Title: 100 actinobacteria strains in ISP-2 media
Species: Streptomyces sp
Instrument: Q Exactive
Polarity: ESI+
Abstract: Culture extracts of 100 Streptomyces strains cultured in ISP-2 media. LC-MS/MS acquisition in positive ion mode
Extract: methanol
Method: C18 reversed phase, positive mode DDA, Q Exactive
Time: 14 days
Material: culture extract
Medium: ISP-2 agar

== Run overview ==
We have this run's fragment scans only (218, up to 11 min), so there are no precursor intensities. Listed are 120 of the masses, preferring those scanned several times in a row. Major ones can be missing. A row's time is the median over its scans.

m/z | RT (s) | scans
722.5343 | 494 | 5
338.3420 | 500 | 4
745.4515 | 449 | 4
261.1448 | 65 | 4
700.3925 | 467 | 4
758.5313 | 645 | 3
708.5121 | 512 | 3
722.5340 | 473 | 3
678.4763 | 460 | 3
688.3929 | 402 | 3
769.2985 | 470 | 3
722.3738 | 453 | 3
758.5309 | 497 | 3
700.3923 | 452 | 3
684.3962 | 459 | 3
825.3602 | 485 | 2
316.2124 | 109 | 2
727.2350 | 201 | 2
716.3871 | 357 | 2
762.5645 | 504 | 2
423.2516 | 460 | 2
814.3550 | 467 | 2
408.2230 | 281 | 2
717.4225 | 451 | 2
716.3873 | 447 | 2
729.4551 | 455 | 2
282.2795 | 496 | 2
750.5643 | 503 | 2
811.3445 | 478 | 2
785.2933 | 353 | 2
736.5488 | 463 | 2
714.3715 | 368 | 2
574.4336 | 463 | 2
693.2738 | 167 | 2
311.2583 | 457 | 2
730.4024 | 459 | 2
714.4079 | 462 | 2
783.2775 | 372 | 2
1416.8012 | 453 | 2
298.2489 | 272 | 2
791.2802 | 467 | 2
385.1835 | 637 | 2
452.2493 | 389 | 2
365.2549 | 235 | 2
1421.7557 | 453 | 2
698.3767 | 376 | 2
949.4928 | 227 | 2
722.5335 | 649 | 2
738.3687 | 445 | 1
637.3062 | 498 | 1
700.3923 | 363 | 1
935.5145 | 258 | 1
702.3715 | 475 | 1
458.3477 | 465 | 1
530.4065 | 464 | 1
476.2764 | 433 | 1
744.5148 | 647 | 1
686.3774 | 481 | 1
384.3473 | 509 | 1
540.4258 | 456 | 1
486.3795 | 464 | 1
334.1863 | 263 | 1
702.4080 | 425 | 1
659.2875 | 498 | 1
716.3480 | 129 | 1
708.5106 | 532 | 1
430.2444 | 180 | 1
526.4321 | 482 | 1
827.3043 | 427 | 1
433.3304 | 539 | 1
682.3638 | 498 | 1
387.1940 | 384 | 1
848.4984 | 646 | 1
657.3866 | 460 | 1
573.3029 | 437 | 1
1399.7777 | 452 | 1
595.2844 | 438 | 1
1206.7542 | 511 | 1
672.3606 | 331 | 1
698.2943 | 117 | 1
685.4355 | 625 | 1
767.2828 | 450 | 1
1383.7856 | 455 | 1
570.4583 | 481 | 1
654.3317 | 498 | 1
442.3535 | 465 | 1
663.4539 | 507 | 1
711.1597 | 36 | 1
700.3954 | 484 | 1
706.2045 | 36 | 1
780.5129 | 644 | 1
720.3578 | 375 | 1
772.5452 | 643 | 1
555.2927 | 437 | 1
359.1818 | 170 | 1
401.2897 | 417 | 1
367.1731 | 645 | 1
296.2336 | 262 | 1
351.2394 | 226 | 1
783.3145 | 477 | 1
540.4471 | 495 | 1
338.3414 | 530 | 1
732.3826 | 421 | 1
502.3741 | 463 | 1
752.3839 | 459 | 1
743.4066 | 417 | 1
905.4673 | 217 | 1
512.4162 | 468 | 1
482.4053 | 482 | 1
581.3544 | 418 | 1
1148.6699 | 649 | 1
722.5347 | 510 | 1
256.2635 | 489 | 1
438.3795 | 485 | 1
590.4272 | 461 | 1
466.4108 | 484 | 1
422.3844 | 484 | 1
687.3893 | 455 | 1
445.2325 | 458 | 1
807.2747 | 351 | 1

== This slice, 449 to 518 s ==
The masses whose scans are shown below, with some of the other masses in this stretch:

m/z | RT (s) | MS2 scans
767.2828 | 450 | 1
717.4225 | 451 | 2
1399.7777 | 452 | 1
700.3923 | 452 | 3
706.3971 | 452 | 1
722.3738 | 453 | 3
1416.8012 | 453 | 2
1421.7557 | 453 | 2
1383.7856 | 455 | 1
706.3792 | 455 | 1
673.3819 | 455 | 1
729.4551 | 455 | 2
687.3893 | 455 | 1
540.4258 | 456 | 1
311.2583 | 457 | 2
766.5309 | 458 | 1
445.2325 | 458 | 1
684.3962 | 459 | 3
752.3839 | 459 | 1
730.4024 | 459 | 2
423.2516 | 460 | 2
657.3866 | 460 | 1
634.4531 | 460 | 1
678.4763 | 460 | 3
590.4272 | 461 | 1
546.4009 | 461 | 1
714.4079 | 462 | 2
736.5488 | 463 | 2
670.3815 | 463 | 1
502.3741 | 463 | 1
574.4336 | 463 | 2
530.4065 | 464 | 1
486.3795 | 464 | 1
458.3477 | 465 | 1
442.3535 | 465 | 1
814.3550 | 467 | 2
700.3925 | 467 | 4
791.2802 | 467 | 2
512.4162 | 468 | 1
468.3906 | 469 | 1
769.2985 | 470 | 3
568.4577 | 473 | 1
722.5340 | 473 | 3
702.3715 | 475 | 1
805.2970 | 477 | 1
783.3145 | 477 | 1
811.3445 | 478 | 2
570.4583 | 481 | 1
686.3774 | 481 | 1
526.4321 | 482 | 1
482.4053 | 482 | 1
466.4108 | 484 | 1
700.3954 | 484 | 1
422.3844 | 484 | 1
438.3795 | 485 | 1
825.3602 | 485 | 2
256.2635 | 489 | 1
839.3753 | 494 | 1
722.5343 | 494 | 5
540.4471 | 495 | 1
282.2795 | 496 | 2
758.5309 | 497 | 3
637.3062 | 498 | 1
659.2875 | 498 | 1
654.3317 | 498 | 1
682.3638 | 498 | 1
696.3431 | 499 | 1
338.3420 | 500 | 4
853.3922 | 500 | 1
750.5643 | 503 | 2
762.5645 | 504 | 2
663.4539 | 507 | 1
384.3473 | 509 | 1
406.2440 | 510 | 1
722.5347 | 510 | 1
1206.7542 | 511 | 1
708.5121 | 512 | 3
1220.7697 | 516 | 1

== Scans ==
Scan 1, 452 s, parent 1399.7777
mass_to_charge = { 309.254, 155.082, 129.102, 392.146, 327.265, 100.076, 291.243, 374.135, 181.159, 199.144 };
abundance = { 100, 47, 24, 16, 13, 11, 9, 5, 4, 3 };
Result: Ion C72H107N10O18+, likely [2M+H]+ of C36H53N5O9; structure open. Estimated probability 0.81. Likely class: Carboxylic acids and derivatives. This ion alone may not settle the call.

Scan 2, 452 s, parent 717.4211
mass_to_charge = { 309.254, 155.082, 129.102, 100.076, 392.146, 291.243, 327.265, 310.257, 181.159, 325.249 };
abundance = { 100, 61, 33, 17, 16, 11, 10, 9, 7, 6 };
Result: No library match. No confident formula. By mass alone: 155.082 C7H11N2O2+, 129.102 C6H13N2O+, 100.076 C5H10NO+.

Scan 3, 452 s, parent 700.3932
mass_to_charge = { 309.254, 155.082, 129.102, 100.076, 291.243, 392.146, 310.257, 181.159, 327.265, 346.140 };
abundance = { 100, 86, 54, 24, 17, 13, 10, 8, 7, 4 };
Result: Comes out with scan 1, and together they fit one molecule, C36H53N5O9, as [2M+H]+ there and [M+H]+ here. So this ion is probably C36H54N5O9+.

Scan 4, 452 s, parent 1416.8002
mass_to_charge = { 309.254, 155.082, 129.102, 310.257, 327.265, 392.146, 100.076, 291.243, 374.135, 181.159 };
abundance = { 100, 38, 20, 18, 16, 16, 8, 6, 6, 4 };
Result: Elutes with scan 1, and together they fit one molecule, C36H53N5O9, as [2M+H]+ there and [2M+NH4]+ here. That would make the ion C72H110N11O18+.

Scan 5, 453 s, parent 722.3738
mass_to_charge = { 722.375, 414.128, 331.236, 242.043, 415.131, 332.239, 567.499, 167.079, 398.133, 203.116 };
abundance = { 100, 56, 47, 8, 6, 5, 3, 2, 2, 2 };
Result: Ion C36H53N5NaO9+, likely [M+Na]+ of C36H53N5O9; structure open. Estimated probability 0.73. Likely class: Carboxylic acids and derivatives.

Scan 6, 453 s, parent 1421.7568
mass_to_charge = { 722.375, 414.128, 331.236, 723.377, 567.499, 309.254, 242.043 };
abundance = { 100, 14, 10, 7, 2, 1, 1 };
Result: Comes out with scan 1, and together they fit one molecule, C36H53N5O9, as [2M+H]+ there and [2M+Na]+ here. The ion is then C72H106N10NaO18+.

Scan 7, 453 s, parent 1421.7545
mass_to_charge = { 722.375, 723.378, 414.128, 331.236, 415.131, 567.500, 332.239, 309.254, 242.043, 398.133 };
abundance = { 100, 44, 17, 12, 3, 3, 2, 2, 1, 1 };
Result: Elutes with scan 1, and the two masses fit one molecule, C36H53N5O9, as [2M+H]+ there and [2M+Na]+ here. The ion is then C72H106N10NaO18+.

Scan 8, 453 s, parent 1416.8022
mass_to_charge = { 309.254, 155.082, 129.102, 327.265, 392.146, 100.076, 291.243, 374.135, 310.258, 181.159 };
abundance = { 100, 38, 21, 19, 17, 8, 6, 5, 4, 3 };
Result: Comes out with scan 1, and the two masses fit one molecule, C36H53N5O9, as [2M+H]+ there and [2M+NH4]+ here. The ion is then C72H110N11O18+.

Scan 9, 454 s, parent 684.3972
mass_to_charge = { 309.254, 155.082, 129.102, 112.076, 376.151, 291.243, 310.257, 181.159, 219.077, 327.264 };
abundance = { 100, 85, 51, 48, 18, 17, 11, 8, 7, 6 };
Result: Ion C36H54N5O8+, likely [M+H]+ of C36H53N5O8; structure open. Estimated probability 0.87. Likely class: Carboxylic acids and derivatives.

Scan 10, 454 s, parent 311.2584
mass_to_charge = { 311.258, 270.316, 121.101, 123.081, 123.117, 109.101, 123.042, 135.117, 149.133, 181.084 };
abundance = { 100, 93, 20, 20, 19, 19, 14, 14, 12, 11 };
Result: Best ion formula, uncertain: C19H35O3+. Estimated probability 0.75.

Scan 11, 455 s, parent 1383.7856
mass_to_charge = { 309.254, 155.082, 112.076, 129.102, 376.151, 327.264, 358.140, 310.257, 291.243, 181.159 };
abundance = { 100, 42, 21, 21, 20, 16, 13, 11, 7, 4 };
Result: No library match. No confident formula. By mass alone: 155.082 C7H11N2O2+, 129.102 C6H13N2O+, 112.076 C6H10NO+.

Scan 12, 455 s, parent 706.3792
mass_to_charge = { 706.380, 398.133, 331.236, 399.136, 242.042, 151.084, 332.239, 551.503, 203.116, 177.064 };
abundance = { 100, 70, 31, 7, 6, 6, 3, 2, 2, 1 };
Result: Comes out with scan 9, and the two masses fit one molecule, C36H53N5O8, as [M+H]+ there and [M+Na]+ here. The ion is then C36H53N5NaO8+.
Structure candidates for C36H53N5O8 [M+Na]+, most likely first: 6% CCCCCCCC(OC(=O)C(CCCCNC=O)NC(=O)c1nc(-c2ccccc2O)oc1C)C(C)(C)C(=O)NC1CCCCNC1=O (in silico); 5% CCCCCCCC(OC(=O)C(CCCCN(O)C=O)NC(=O)c1nc(-c2ccccc2)oc1C)C(C)(C)C(=O)NC1CCCCNC1=O; 89% other

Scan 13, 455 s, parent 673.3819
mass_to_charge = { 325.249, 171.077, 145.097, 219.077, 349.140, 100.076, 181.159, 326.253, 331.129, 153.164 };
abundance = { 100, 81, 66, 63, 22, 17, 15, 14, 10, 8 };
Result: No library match. No confident formula. By mass alone: 153.164 C11H21+, 145.097 C6H13N2O2+, 100.076 C5H10NO+.

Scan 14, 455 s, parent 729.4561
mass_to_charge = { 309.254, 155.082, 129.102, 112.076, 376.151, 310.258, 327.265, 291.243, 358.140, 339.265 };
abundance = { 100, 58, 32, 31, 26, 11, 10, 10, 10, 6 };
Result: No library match. No confident formula. By mass alone: 155.082 C7H11N2O2+, 129.102 C6H13N2O+, 112.076 C6H10NO+.

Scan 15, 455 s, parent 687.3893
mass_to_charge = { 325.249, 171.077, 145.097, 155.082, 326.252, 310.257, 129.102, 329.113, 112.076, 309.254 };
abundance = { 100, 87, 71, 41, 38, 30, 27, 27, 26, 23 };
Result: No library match. Formula candidates: C34H59N2O10S+ 0.12. By mass alone: 171.077 C7H11N2O3+, 155.082 C7H11N2O2+, 145.097 C6H13N2O2+, 129.102 C6H13N2O+, 112.076 C6H10NO+.

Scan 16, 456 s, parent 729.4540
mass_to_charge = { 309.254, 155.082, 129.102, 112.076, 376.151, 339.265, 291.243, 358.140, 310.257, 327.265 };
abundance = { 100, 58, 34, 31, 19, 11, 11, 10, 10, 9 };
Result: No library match. Formula candidates: C37H65N2O12+ 0.15. By mass alone: 155.082 C7H11N2O2+, 129.102 C6H13N2O+, 112.076 C6H10NO+.

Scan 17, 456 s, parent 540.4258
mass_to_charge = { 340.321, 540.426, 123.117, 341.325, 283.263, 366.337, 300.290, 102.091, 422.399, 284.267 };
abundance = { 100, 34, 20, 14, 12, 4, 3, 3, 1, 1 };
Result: Assigned product ions: 340.321 C21H42NO2+, 283.263 C18H35O2+, 123.117 C9H15+. Ion C31H58NO6+, likely [M+H]+ of C31H57NO6; structure open. Estimated probability 0.81. Likely class: Fatty Acyls.
Structure candidates for C31H57NO6 [M+H]+, most likely first: 23% CCCCCCCCCCCCCCCC(=O)OCCN1C(C)(C)CC(OC(=O)CCC(=O)O)CC1(C)C (in silico); 77% other

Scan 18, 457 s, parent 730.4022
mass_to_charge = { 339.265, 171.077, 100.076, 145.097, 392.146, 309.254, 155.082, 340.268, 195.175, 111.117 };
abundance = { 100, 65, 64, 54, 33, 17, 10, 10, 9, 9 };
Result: Assigned product ions: 339.265 C19H35N2O3+, 171.077 C7H11N2O3+, 145.097 C6H13N2O2+, 100.076 C5H10NO+. [M+H]+ of C37H55N5O10; a weak lead is Nocardimicin A, CCCCCCCCCC(OC(=O)C(CCCCN(O)C(C)=O)NC(=O)c1coc(-c2ccccc2O)n1)C(C)C(=O)NC1CCCCN(O)C1=O or something close to it. Estimated probability 0.52. Likely class: Carboxylic acids and derivatives.
Structure candidates for C37H55N5O10 [M+H]+, most likely first: 30% Nocardimicin A, CCCCCCCCCC(OC(=O)C(CCCCN(O)C(C)=O)NC(=O)c1coc(-c2ccccc2O)n1)C(C)C(=O)NC1CCCCN(O)C1=O; 70% other

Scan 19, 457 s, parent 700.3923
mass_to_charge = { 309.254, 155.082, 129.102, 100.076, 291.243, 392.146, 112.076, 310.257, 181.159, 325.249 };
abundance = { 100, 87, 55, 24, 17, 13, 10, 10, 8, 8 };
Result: Elutes with scan 1, and together they fit one molecule, C36H53N5O9, as [2M+H]+ there and [M+H]+ here. The ion is then C36H54N5O9+.

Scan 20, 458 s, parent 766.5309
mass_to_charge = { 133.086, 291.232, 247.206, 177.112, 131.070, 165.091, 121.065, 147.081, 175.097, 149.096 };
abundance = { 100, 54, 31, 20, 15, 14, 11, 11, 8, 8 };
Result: [M+NH4]+ of C39H72O13; a weak lead is CCCCCCCCCc1ccc(OCCOCCOCCOCCOCCOCCOCCOCCOCCOCCOCCOCCO)cc1 or something close to it. Estimated probability 0.52. Likely class: Phenol ethers.
Structure candidates for C39H72O13 [M+NH4]+, most likely first: 36% CCCCCCCCCc1ccc(OCCOCCOCCOCCOCCOCCOCCOCCOCCOCCOCCOCCO)cc1; 4% CCC(C)CCC(CC)c1ccc(OCCOCCOCCOCCOCCOCCOCCOCCOCCOCCOCCOCCO)cc1; 3% CCCCCCC(C)(C)c1ccc(OCCOCCOCCOCCOCCOCCOCCOCCOCCOCCOCCOCCO)cc1; 57% other

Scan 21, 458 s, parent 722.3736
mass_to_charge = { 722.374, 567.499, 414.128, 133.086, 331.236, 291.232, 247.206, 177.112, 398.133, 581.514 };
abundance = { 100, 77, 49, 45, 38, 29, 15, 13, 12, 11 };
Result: Best ion formula, uncertain: C36H53N5NaO9+. This scan alone may not settle the call. Estimated probability 0.71.

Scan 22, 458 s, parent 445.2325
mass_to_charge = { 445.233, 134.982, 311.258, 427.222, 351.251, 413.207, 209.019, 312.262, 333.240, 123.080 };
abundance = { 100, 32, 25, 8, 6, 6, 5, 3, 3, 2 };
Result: Ion C20H39NaO7P+, likely [M+Na]+ of C20H39O7P; structure open. Estimated probability 0.94. Likely class: Glycerophospholipids.
Structure candidates for C20H39O7P [M+Na]+, most likely first: 21% CCCCCCC=CCCCCCCCC(=O)OCC(O)COP(=O)(O)OC (in silico); 79% other

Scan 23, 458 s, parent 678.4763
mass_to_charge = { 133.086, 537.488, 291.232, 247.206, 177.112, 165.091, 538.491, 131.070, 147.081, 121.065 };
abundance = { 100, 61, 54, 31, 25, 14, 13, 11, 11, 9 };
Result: [M+NH4]+ of C35H64O11; a weak lead is CCCCCCCCCc1ccc(OCCOCCOCCOCCOCCOCCOCCOCCOCCOCCO)cc1 or something close to it. Estimated probability 0.52. Likely class: Phenol ethers.
Structure candidates for C35H64O11 [M+NH4]+, most likely first: 20% CCCCCCCCCc1ccc(OCCOCCOCCOCCOCCOCCOCCOCCOCCOCCO)cc1; 3% CCCCCC(C)(CC)c1ccc(OCCOCCOCCOCCOCCOCCOCCOCCOCCOCCO)cc1; 77% other

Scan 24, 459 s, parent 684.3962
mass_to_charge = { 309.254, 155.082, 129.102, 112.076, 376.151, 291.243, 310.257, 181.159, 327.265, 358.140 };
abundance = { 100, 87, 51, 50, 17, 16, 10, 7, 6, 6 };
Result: Fragment formulas: 376.151 C18H22N3O6+, 309.254 C18H33N2O2+, 291.243 C18H31N2O+, 155.082 C7H11N2O2+, 129.102 C6H13N2O+, 112.076 C6H10NO+. Ion C36H54N5O8+, likely [M+H]+ of C36H53N5O8; structure open. Estimated probability 0.87. Likely class: Carboxylic acids and derivatives.

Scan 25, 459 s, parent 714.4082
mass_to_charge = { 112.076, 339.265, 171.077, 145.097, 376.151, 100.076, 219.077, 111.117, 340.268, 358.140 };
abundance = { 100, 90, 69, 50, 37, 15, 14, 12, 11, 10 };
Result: Best ion formula, uncertain: C37H56N5O9+. Estimated probability 0.83.

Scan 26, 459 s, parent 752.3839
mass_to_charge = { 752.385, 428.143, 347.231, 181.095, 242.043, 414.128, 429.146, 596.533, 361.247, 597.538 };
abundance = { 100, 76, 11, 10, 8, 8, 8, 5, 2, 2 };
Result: Elutes with scan 18, and together they fit one molecule, C37H55N5O10, as [M+H]+ there and [M+Na]+ here. That would make the ion C37H55N5NaO10+.

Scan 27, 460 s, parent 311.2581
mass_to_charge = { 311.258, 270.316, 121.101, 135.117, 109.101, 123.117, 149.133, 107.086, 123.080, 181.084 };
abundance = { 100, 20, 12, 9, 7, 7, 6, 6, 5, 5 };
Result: Assigned ions: 135.117 C10H15+, 121.101 C9H13+. Best ion formula, uncertain: C19H35O3+. Estimated probability 0.75.

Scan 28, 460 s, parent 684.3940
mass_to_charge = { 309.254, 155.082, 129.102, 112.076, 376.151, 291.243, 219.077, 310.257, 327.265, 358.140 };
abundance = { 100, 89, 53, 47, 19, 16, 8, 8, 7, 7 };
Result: Ion C36H54N5O8+, likely [M+H]+ of C36H53N5O8; structure open. Estimated probability 0.87. Likely class: Carboxylic acids and derivatives.

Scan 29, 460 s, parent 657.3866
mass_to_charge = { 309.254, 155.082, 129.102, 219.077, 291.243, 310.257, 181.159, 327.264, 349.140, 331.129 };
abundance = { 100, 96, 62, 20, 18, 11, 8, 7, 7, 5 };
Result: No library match. No confident formula. By mass alone: 155.082 C7H11N2O2+, 129.102 C6H13N2O+.

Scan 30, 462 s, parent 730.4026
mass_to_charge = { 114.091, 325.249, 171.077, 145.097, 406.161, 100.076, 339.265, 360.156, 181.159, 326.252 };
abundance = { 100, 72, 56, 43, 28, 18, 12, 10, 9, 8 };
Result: Assigned product ions: 325.249 C18H33N2O3+, 114.091 C6H12NO+. Best ion formula, uncertain: C37H56N5O10+. Estimated probability 0.65. Likely class: Carboxylic acids and derivatives.
Structure candidates for C37H55N5O10 [M+H]+, most likely first: 20% Nocardimicin A, CCCCCCCCCC(OC(=O)C(CCCCN(O)C(C)=O)NC(=O)c1coc(-c2ccccc2O)n1)C(C)C(=O)NC1CCCCN(O)C1=O; 6% CCCCCCCC(OC(=O)C(CCCCNC=O)NC(=O)c1nc(-c2cc(OC)ccc2O)oc1C)C(C)(C)C(=O)NC1CCCCN(O)C1=O; 4% CCCCCCCC(OC(=O)C(CCCCN(O)C=O)NC(=O)c1nc(-c2cccc(OC)c2)oc1C)C(C)(C)C(=O)NC1CCCCN(O)C1=O (in silico); 70% other

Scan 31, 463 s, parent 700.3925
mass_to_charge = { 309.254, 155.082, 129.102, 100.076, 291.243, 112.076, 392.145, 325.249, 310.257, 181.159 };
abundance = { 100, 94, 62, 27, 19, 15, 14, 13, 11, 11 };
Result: Assigned ions: 309.254 C18H33N2O2+, 155.082 C7H11N2O2+, 129.102 C6H13N2O+, 100.076 C5H10NO+. Ion C36H54N5O9+, likely [M+H]+ of C36H53N5O9; structure open. Estimated probability 0.80. Likely class: Carboxylic acids and derivatives.

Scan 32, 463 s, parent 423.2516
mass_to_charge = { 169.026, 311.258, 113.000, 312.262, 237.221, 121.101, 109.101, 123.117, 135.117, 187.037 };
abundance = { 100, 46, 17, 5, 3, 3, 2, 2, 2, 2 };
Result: Elutes with scan 22, and the two masses fit one molecule, C20H39O7P, as [M+Na]+ there and [M+H]+ here. That would make the ion C20H40O7P+.
Structure candidates for C20H39O7P [M+H]+, most likely first: 18% CCCCCCC=CCCCCCCCC(=O)OCC(O)COP(=O)(O)OC (in silico); 82% other

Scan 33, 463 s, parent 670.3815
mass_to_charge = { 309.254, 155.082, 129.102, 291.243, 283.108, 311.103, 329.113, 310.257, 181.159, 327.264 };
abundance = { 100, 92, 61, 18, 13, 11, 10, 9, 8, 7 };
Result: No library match. No confident formula. By mass alone: 155.082 C7H11N2O2+, 129.102 C6H13N2O+.

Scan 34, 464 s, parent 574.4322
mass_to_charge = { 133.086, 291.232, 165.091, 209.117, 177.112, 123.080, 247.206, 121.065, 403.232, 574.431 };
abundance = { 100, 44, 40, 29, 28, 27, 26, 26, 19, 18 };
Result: Best ion formula, uncertain: C31H60NO8+. The call may need more than this one scan. Estimated probability 0.59.

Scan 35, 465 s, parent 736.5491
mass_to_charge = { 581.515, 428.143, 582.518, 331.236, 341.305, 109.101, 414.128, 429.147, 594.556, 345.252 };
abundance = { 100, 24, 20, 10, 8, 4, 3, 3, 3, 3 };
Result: Best ion formula, uncertain: C39H79NO9P+. Estimated probability 0.74. Likely class: Glycerophospholipids.

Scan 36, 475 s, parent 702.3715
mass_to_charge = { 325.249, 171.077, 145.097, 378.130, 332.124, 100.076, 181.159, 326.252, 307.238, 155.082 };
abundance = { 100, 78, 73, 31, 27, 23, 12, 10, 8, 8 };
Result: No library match. No confident formula. By mass alone: 171.077 C7H11N2O3+, 155.082 C7H11N2O2+, 145.097 C6H13N2O2+, 100.076 C5H10NO+.

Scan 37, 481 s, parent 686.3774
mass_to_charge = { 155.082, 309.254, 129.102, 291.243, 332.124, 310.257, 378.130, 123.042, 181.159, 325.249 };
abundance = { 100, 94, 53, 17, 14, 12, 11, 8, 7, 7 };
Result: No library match. No confident formula. By mass alone: 155.082 C7H11N2O2+, 129.102 C6H13N2O+.

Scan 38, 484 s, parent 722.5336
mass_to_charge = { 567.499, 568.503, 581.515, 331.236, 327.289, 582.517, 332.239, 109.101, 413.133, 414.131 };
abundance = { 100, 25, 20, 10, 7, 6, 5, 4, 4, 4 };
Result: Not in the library, but it fragments like PC 30:0 offset by +15.9949 = +O. So [M+H]+ of C38H76NO9P. The formula is firmer than the structure.

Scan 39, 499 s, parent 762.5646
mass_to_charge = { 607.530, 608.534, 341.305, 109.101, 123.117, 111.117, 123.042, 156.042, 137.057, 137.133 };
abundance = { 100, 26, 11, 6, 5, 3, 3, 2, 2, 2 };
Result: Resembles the [M+H]+ spectrum of PC 30:0 (m/z 706.5381); the precursor differs by +C3H4O. Ion C41H81NO9P+, neutral C41H80NO9P. Treat the relationship as a lead only.

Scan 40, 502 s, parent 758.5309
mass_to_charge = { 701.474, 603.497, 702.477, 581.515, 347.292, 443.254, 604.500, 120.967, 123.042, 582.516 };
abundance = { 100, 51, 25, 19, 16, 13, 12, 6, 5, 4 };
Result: Assigned product ions: 701.474 C36H71NaO9P+, 581.515 C36H69O5+, 443.254 C21H41NaO6P+, 347.292 C21H40NaO2+, 123.042 C5H8NaO2+. Tentatively the lipid PE 34:0;O (C39H78NO9P, [M+Na]+). Estimated probability 0.60.

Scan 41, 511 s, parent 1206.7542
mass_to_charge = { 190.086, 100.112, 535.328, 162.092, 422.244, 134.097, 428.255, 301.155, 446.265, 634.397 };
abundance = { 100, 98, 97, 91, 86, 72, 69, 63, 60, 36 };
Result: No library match. No confident formula. By mass alone: 134.097 C9H12N+, 100.112 C6H14N+.

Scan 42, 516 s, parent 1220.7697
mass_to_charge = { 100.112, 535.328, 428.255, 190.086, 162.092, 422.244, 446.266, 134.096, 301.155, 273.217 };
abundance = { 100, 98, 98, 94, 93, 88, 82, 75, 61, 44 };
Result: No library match. No confident formula. By mass alone: 134.096 C9H12N+, 100.112 C6H14N+.

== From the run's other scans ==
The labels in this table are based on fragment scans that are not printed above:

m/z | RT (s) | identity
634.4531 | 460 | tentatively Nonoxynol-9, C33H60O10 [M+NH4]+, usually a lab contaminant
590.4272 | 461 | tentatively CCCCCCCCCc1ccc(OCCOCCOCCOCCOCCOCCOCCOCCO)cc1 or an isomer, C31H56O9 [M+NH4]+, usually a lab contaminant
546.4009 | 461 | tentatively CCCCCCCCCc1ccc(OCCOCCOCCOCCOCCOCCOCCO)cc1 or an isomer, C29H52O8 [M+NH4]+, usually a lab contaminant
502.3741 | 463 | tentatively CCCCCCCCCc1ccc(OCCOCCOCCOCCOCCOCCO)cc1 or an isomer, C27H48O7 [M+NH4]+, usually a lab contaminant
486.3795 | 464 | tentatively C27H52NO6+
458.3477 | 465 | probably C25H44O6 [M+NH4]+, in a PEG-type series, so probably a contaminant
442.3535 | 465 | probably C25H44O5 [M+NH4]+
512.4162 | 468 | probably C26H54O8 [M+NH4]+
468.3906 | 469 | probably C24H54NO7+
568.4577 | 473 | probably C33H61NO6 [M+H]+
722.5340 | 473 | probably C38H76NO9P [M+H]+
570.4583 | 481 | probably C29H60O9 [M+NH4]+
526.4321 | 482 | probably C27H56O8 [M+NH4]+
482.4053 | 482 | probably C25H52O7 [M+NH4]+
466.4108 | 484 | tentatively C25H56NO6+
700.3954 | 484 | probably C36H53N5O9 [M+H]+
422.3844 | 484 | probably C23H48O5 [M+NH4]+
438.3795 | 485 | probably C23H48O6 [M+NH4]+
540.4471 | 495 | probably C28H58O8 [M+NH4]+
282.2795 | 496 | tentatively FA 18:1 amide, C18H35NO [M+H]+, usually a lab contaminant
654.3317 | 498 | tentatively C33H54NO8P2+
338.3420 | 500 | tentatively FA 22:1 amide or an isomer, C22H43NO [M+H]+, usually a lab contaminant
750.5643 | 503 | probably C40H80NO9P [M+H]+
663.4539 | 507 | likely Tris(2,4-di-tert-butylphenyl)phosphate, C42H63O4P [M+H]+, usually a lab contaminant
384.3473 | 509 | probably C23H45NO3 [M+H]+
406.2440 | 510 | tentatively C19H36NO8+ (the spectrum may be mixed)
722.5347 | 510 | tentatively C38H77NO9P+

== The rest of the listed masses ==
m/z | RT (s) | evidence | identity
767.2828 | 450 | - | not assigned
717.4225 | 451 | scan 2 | not assigned
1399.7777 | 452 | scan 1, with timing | probably [2M+H]+ of the molecule that gives 700.3923 (C36H53N5O9)
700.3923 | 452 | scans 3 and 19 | probably C36H53N5O9 [M+H]+
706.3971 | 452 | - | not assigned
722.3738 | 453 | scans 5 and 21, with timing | probably [M+Na]+ of the molecule that gives 700.3923 (C36H53N5O9)
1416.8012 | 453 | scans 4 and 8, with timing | probably [2M+NH4]+ of the molecule that gives 700.3923 (C36H53N5O9)
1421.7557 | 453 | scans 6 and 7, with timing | probably [2M+Na]+ of the molecule that gives 700.3923 (C36H53N5O9)
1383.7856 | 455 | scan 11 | not assigned
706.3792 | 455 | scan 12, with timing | probably [M+Na]+ of the molecule that gives 684.3962 (C36H53N5O8)
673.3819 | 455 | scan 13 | not assigned
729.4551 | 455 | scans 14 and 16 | not assigned
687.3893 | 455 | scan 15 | not assigned
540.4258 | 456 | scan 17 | probably C31H57NO6 [M+H]+
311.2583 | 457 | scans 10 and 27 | tentatively C19H35O3+
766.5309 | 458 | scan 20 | tentatively CCCCCCCCCc1ccc(OCCOCCOCCOCCOCCOCCOCCOCCOCCOCCOCCOCCO)cc1 or an isomer, C39H72O13 [M+NH4]+, usually a lab contaminant
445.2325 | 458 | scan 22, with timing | probably [M+Na]+ of the molecule that gives 423.2516 (C20H39O7P)
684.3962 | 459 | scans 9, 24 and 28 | probably C36H53N5O8 [M+H]+
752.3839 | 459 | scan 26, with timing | probably [M+Na]+ of the molecule that gives 730.4024 (tentatively Nocardimicin A or an isomer)
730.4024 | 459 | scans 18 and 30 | tentatively Nocardimicin A or an isomer, C37H55N5O10 [M+H]+
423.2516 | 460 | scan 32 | probably C20H39O7P [M+H]+
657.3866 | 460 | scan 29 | not assigned
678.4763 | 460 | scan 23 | tentatively CCCCCCCCCc1ccc(OCCOCCOCCOCCOCCOCCOCCOCCOCCOCCO)cc1 or an isomer, C35H64O11 [M+NH4]+, usually a lab contaminant
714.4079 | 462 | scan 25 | tentatively C37H56N5O9+
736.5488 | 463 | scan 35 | tentatively C39H79NO9P+
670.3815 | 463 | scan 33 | not assigned
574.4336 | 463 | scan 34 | tentatively C31H60NO8+
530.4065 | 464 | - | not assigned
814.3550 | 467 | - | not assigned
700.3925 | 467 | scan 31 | probably C36H53N5O9 [M+H]+
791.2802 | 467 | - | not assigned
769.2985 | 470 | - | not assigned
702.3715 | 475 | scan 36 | not assigned
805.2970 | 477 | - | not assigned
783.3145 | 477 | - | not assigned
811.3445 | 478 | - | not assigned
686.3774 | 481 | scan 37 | not assigned
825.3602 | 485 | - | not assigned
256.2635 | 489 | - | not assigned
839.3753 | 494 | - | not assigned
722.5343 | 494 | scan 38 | probably C38H76NO9P [M+H]+
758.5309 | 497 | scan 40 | tentatively PE 34:0;O, C39H78NO9P [M+Na]+
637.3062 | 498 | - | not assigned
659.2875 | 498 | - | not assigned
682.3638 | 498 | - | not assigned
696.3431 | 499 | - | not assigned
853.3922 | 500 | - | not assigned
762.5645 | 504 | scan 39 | probably C41H80NO9P [M+H]+
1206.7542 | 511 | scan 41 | not assigned
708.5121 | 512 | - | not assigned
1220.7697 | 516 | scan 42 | not assigned

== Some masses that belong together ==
- At 452 s, 5 masses probably come from one molecule, C36H53N5O9: 700.3923 [M+H]+, 722.3738 [M+Na]+, 1399.7777 [2M+H]+, 1421.7557 [2M+Na]+ and 1416.8012 [2M+NH4]+.
- At 459 s, 2 masses probably come from one molecule, C36H53N5O8: 684.3962 [M+H]+ and 706.3792 [M+Na]+.
- At 459 s, 2 masses probably come from one molecule, tentatively Nocardimicin A or an isomer (C37H55N5O10): 730.4024 [M+H]+ and 752.3839 [M+Na]+.
- At 460 s, 2 masses probably come from one molecule, C20H39O7P: 423.2516 [M+H]+ and 445.2325 [M+Na]+.